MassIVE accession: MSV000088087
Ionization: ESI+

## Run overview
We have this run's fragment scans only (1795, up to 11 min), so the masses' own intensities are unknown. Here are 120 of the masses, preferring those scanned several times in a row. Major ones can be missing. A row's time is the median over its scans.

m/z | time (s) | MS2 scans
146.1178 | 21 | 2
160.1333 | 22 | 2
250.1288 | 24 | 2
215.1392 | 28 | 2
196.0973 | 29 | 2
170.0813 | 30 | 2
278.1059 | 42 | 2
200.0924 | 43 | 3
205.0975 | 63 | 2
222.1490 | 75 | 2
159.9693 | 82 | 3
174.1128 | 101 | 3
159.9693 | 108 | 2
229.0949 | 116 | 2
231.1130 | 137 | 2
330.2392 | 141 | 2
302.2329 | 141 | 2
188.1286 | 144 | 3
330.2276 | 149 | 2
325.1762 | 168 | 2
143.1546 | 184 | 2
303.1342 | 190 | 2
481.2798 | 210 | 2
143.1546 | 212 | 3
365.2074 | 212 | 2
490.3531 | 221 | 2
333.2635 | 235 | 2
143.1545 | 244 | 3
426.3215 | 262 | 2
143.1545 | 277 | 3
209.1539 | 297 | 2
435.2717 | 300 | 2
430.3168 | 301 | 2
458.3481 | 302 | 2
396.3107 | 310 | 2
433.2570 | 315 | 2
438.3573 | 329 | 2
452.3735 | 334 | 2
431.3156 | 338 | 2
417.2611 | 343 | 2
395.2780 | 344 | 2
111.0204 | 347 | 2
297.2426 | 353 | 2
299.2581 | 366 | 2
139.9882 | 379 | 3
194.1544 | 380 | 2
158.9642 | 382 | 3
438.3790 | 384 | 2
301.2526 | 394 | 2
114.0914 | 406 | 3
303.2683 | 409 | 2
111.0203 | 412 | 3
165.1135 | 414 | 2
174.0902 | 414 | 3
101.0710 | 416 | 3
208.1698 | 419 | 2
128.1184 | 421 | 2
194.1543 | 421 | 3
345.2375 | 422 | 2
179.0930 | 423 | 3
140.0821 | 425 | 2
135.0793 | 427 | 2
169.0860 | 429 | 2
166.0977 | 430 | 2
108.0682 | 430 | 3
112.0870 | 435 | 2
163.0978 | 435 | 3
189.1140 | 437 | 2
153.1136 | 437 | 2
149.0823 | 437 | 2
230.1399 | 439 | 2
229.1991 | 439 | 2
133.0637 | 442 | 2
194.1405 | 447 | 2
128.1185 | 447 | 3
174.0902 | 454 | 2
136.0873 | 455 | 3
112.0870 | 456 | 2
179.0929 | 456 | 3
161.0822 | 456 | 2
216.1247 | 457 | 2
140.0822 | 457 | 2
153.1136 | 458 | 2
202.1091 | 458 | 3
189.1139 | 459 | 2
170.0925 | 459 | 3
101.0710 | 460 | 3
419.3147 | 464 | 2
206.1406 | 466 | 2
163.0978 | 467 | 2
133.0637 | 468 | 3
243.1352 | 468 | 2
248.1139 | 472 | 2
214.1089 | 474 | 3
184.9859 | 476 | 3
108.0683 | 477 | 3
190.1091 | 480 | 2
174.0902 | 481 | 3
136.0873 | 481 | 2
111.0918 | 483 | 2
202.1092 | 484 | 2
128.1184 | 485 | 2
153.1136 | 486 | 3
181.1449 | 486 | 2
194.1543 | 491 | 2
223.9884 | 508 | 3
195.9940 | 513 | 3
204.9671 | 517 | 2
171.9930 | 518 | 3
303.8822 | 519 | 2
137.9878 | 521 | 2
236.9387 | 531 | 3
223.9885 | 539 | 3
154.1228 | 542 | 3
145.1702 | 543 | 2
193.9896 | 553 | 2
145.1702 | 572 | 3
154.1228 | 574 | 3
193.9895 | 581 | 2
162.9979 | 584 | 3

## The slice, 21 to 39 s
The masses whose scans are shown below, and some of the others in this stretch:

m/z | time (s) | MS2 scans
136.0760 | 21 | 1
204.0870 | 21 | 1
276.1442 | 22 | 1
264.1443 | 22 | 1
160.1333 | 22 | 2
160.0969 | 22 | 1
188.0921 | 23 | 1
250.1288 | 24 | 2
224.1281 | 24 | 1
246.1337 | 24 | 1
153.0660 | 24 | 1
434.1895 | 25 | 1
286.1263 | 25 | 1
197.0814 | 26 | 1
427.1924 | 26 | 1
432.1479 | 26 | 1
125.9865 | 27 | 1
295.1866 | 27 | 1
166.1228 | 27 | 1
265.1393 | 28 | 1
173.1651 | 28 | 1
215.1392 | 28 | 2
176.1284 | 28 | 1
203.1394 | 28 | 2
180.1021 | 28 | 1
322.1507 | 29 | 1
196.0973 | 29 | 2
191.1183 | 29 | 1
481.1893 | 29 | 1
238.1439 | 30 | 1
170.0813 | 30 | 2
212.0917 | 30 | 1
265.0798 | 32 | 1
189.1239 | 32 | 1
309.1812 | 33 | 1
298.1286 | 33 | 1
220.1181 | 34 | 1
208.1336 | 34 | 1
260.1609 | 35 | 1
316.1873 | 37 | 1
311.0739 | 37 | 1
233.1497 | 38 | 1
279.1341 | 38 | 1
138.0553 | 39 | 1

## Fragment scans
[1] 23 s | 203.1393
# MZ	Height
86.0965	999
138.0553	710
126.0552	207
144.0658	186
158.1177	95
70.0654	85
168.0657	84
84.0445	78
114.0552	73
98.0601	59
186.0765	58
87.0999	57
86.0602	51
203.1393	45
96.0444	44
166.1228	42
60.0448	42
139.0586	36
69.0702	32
Likely formula C9H18N2O3 ([M+H]+, ion C9H19N2O3+). (p = 0.88).
Assigned peaks: 60.0448 C2H6NO+; 70.0654 C4H8N+; 84.0445 C4H6NO+; 86.0602 C4H8NO+; 86.0965 C5H12N+; 96.0444 C5H6NO+; 98.0601 C5H8NO+; 114.0552 C5H8NO2+; 126.0552 C6H8NO2+; 144.0658 C6H10NO3+; 158.1177 C8H16NO2+; 203.1393 C9H19N2O3+ precursor

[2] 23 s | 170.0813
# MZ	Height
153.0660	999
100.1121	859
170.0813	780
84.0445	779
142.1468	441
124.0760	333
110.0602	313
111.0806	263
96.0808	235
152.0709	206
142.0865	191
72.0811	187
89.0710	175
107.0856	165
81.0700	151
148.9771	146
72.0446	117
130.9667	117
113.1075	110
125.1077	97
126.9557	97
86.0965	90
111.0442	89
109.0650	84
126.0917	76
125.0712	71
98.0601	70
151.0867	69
Ion formula C8H12NO3+; adduct and structure open.

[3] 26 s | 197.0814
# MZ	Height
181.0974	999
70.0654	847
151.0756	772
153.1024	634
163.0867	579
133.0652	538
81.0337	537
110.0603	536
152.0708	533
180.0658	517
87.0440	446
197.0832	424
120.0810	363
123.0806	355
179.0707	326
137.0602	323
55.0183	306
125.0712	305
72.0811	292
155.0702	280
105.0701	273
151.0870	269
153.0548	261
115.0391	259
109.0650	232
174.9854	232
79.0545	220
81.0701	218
Mass differences fit H2O to 179.0707, CH2O2 to 151.0756, CH2O2 + H2O to 133.0652, C2H2O3 to 123.0806. Low-mass fragments fit 155.0702 C8H11O3+, 153.0548 C8H9O3+, 152.0708 C8H10NO2+, 151.0870 C8H11N2O+, 151.0756 C9H11O2+, 137.0602 C8H9O2+, 125.0712 C6H9N2O+, 123.0806 C8H11O+, 120.0810 C8H10N+, 115.0391 C5H7O3+, 109.0650 C7H9O+, 105.0701 C8H9+, 87.0440 C4H7O2+, 81.0701 C6H9+, 81.0337 C5H5O+, 79.0545 C6H7+, 55.0183 C3H3O+. Commonly read as 120.0810 (phenylalanine immonium), though other structures fit.

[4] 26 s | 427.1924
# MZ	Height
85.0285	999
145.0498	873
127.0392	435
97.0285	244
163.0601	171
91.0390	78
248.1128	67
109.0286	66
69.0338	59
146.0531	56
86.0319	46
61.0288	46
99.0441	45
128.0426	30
Tentatively Linustatin, CC(C)(C#N)OC1OC(COC2OC(CO)C(O)C(O)C2O)C(O)C(O)C1O or a related isomer (C16H27NO11, [M+NH4]+). (p = 0.52).
Assigned peaks: 61.0288 C2H5O2+; 69.0338 C4H5O+; 85.0285 C4H5O2+; 91.0390 C3H7O3+; 97.0285 C5H5O2+; 99.0441 C5H7O2+; 109.0286 C6H5O2+; 127.0392 C6H7O3+; 145.0498 C6H9O4+; 163.0601 C6H11O5+; 248.1128 C10H18NO6+
Candidates for C16H27NO11 [M+NH4]+, with the chance of each: Linustatin, CC(C)(C#N)OC1OC(COC2OC(CO)C(O)C(O)C2O)C(O)C(O)C1O (41%); CC(C)(C#N)OC1OC(CO)C(OC2OC(CO)C(O)C(O)C2O)C(O)C1O (in silico) (3%); something else (56%)

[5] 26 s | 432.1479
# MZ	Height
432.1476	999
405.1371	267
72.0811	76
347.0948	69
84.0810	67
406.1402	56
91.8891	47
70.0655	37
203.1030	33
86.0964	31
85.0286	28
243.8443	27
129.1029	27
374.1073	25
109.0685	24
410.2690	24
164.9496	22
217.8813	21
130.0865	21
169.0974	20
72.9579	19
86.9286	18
Comes out with scan 4, and the two masses fit one molecule, C16H27NO11, as [M+NH4]+ there and [M+Na]+ here. The ion is then C16H27NNaO11+.
Assigned peaks: 70.0655 C4H8N+; 72.0811 C4H10N+; 84.0810 C5H10N+; 85.0286 C4H5O2+; 86.0964 C5H12N+; 130.0865 C6H12NO2+; 347.0948 C12H20NaO10+; 374.1073 C13H21NNaO10+; 405.1371 C15H26NaO11+; 432.1476 C16H27NNaO11+ precursor

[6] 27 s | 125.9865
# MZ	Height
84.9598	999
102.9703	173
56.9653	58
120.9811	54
Likely calcium adduct ion: CaC3H4NO2+. (p = 0.65)

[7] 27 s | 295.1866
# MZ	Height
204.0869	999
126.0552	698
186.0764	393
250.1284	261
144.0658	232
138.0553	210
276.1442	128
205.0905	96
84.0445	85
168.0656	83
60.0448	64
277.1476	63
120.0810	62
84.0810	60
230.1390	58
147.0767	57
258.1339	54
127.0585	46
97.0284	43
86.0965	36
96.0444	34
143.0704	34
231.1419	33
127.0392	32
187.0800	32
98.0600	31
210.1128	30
Likely formula C12H23NO6 ([M+NH4]+, ion C12H27N2O6+). Some main peaks are unassigned, so the spectrum may be mixed.

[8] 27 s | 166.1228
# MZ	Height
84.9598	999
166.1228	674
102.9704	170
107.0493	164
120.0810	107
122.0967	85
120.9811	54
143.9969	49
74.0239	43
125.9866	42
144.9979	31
Tentative composition C10H16NO+. The call may need more than this one scan. Some main peaks are unassigned, so the spectrum may be mixed.

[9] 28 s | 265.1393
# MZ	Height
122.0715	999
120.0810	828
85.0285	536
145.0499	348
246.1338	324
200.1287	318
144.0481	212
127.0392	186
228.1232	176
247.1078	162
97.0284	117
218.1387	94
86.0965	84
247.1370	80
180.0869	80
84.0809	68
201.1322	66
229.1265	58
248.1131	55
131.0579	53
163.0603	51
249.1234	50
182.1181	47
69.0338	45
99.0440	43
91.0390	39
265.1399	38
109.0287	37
Tentative composition C10H21N2O6+. This ion alone may not settle the call.

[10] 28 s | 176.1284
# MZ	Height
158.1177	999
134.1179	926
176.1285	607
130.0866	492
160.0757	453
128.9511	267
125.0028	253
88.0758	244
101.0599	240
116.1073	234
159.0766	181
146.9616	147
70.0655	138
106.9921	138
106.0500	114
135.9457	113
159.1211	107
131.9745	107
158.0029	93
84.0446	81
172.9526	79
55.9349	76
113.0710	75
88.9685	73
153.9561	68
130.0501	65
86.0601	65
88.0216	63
Likely formula C8H17NO3 ([M+H]+, ion C8H18NO3+). (p = 0.90).
Assigned peaks: 70.0655 C4H8N+; 84.0446 C4H6NO+; 86.0601 C4H8NO+; 88.0758 C4H10NO+; 101.0599 C5H9O2+; 106.0500 C3H8NO3+; 116.1073 C6H14NO+; 130.0866 C6H12NO2+; 134.1179 C6H16NO2+; 158.1177 C8H16NO2+; 176.1285 C8H18NO3+ precursor
Candidates for C8H17NO3 [M+H]+, with the chance of each: N,N-bis(3-hydroxypropyl)acetamide, CC(=O)N(CCCO)CCCO (31%); something else (69%)

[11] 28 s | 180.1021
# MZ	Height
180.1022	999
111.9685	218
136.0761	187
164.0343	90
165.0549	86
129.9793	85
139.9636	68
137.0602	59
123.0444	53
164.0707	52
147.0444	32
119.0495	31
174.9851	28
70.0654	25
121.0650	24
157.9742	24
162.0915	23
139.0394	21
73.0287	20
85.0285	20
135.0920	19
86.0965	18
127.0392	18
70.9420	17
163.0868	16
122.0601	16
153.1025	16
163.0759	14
Likely formula C10H13NO2 ([M+H]+, ion C10H14NO2+).

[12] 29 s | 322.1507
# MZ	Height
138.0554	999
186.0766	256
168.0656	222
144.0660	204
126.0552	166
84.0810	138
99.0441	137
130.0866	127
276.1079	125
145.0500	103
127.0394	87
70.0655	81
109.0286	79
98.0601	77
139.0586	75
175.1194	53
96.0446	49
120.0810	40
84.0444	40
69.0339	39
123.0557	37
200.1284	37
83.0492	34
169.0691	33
Likely formula C13H23NO8 ([M+H]+, ion C13H24NO8+). (p = 0.94). Class: Organooxygen compounds.
Assigned peaks: 70.0655 C4H8N+; 84.0444 C4H6NO+; 84.0810 C5H10N+; 96.0446 C5H6NO+; 98.0601 C5H8NO+; 99.0441 C5H7O2+; 109.0286 C6H5O2+; 120.0810 C8H10N+; 126.0552 C6H8NO2+; 127.0394 C6H7O3+; 130.0866 C6H12NO2+; 138.0554 C7H8NO2+; 144.0660 C6H10NO3+; 145.0500 C6H9O4+; 168.0656 C8H10NO3+; 186.0766 C8H12NO4+; 276.1079 C11H18NO7+

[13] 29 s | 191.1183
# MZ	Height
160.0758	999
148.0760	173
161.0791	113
Likely N-Methylserotonin, CNCCc1c[nH]c2ccc(O)cc12 (C11H14N2O, [M+H]+). (p = 0.78).
Assigned peaks: 148.0760 C9H10NO+; 160.0758 C10H10NO+
Candidates for C11H14N2O [M+H]+, with the chance of each: N-Methylserotonin, CNCCc1c[nH]c2ccc(O)cc12 (78%); something else (22%)

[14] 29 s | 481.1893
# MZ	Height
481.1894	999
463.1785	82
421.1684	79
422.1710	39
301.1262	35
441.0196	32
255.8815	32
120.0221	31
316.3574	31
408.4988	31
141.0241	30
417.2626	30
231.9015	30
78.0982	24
Tentative composition C18H34NaO13+. A better scan would help confirm this.

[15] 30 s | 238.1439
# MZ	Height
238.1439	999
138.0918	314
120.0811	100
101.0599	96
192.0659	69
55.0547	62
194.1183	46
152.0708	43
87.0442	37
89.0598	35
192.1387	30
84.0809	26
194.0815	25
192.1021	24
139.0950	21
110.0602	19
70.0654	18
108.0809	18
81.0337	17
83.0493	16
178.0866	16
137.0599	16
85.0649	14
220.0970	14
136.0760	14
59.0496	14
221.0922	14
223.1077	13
Likely formula C13H19NO3 ([M+H]+, ion C13H20NO3+). (p = 0.73).
Assigned peaks: 55.0547 C4H7+; 59.0496 C3H7O+; 70.0654 C4H8N+; 81.0337 C5H5O+; 83.0493 C5H7O+; 84.0809 C5H10N+; 85.0649 C5H9O+; 87.0442 C4H7O2+; 101.0599 C5H9O2+; 108.0809 C7H10N+; 110.0602 C6H8NO+; 120.0811 C8H10N+; 136.0760 C8H10NO+; 137.0599 C8H9O2+; 138.0918 C8H12NO+; 152.0708 C8H10NO2+; 178.0866 C10H12NO2+; 192.1021 C11H14NO2+; 192.1387 C12H18NO+; 194.0815 C10H12NO3+; 194.1183 C11H16NO2+; 238.1439 C13H20NO3+ precursor

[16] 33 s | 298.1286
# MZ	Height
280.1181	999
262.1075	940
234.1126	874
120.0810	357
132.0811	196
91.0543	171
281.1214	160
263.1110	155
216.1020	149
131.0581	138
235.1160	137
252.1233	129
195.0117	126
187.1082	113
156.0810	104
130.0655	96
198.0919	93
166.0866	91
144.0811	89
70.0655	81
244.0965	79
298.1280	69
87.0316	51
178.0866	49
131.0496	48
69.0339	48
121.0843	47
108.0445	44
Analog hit: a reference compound | O=CC(NC(Cc1ccccc1)C(=O)O)C(O)C(O)C(O)CO | [M+H]+ | delta -30.0106 | -CH2O. (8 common, 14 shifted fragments) Ion C14H20NO6+, neutral C14H19NO6. The formula is firmer than the structure.
Assigned peaks: 69.0339 C4H5O+; 91.0543 C7H7+; 120.0810 C8H10N+; 130.0655 C9H8N+; 131.0496 C9H7O+; 132.0811 C9H10N+; 144.0811 C10H10N+; 156.0810 C11H10N+; 166.0866 C9H12NO2+; 178.0866 C10H12NO2+; 198.0919 C13H12NO+; 216.1020 C13H14NO2+; 234.1126 C13H16NO3+; 244.0965 C14H14NO3+; 252.1233 C13H18NO4+; 262.1075 C14H16NO4+; 280.1181 C14H18NO5+; 298.1280 C14H20NO6+ precursor

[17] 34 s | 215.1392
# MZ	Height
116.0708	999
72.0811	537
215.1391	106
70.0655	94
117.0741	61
Level 2: Valylproline | C10H18N2O3 | [M+H]+ | CC(C)C(N)C(=O)N1CCCC1C(=O)O.
Assigned peaks: 70.0655 C4H8N+ pyrrolinium (proline/pyrrolidine immonium); 72.0811 C4H10N+ valine immonium; 116.0708 C5H10NO2+ (piece *N1CCCC1C(=O)O); 215.1391 C10H19N2O3+ precursor

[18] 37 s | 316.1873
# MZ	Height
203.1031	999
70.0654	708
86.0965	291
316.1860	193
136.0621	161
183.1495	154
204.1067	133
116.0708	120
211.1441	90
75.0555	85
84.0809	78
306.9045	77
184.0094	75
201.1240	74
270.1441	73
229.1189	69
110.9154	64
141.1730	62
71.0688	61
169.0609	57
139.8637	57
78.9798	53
Tentative composition C14H26N3O5+. (p = 0.60).
Assigned peaks: 70.0654 C4H8N+; 75.0555 C2H7N2O+; 84.0809 C5H10N+; 86.0965 C5H12N+; 116.0708 C5H10NO2+; 169.0609 C7H9N2O3+; 183.1495 C10H19N2O+; 201.1240 C9H17N2O3+; 203.1031 C8H15N2O4+; 211.1441 C11H19N2O2+; 229.1189 C10H17N2O4+; 316.1860 C14H26N3O5+ precursor

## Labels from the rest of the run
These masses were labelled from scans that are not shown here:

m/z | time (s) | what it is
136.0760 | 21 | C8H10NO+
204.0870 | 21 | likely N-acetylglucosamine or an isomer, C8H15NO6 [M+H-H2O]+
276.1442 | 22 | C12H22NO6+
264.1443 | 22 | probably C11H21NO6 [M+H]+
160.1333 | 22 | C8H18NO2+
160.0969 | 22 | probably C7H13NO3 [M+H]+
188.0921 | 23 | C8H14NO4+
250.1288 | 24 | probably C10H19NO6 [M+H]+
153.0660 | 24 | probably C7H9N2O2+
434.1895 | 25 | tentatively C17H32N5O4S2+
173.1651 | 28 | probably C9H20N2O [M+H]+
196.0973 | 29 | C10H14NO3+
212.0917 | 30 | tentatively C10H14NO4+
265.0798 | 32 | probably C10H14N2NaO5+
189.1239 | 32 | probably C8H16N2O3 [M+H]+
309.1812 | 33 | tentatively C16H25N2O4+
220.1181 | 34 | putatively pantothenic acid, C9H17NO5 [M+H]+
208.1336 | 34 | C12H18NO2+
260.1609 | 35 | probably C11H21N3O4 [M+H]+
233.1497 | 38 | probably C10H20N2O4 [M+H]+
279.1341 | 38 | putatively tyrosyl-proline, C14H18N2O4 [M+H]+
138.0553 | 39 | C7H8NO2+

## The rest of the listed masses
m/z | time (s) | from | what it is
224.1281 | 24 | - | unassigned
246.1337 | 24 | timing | probably [M+H-H2O]+ of the molecule that gives 264.1443 (C11H21NO6)
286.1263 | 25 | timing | probably [M+Na]+ of the molecule that gives 264.1443 (C11H21NO6)
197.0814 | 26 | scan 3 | unassigned
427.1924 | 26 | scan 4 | tentatively Linustatin or an isomer, C16H27NO11 [M+NH4]+
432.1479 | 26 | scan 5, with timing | probably [M+Na]+ of the molecule that gives 427.1924 (tentatively Linustatin or an isomer)
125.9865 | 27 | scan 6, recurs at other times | probably a calcium adduct ion (perhaps background, or a peak's tail)
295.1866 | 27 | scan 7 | probably C12H23NO6 [M+NH4]+ (the spectrum may be mixed)
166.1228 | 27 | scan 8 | tentatively C10H16NO+ (the spectrum may be mixed)
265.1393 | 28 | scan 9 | tentatively C10H21N2O6+
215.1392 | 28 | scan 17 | putatively Valylproline, C10H18N2O3 [M+H]+
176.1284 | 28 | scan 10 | probably C8H17NO3 [M+H]+
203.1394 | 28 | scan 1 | probably C9H18N2O3 [M+H]+
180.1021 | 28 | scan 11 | probably C10H13NO2 [M+H]+
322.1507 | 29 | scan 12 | probably C13H23NO8 [M+H]+
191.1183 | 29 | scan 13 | likely N-Methylserotonin, C11H14N2O [M+H]+
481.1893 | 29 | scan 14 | tentatively C18H34NaO13+
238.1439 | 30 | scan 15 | probably C13H19NO3 [M+H]+
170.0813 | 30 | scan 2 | probably C8H12NO3+
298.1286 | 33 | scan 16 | probably C14H19NO6 [M+H]+
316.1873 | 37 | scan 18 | tentatively C14H26N3O5+
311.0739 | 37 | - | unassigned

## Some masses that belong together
- At 22 s, 3 masses probably come from one molecule, C11H21NO6: 264.1443 [M+H]+, 286.1263 [M+Na]+ and 246.1337 [M+H-H2O]+.
- At 26 s, 2 masses probably come from one molecule, tentatively Linustatin or an isomer (C16H27NO11): 427.1924 [M+NH4]+ and 432.1479 [M+Na]+.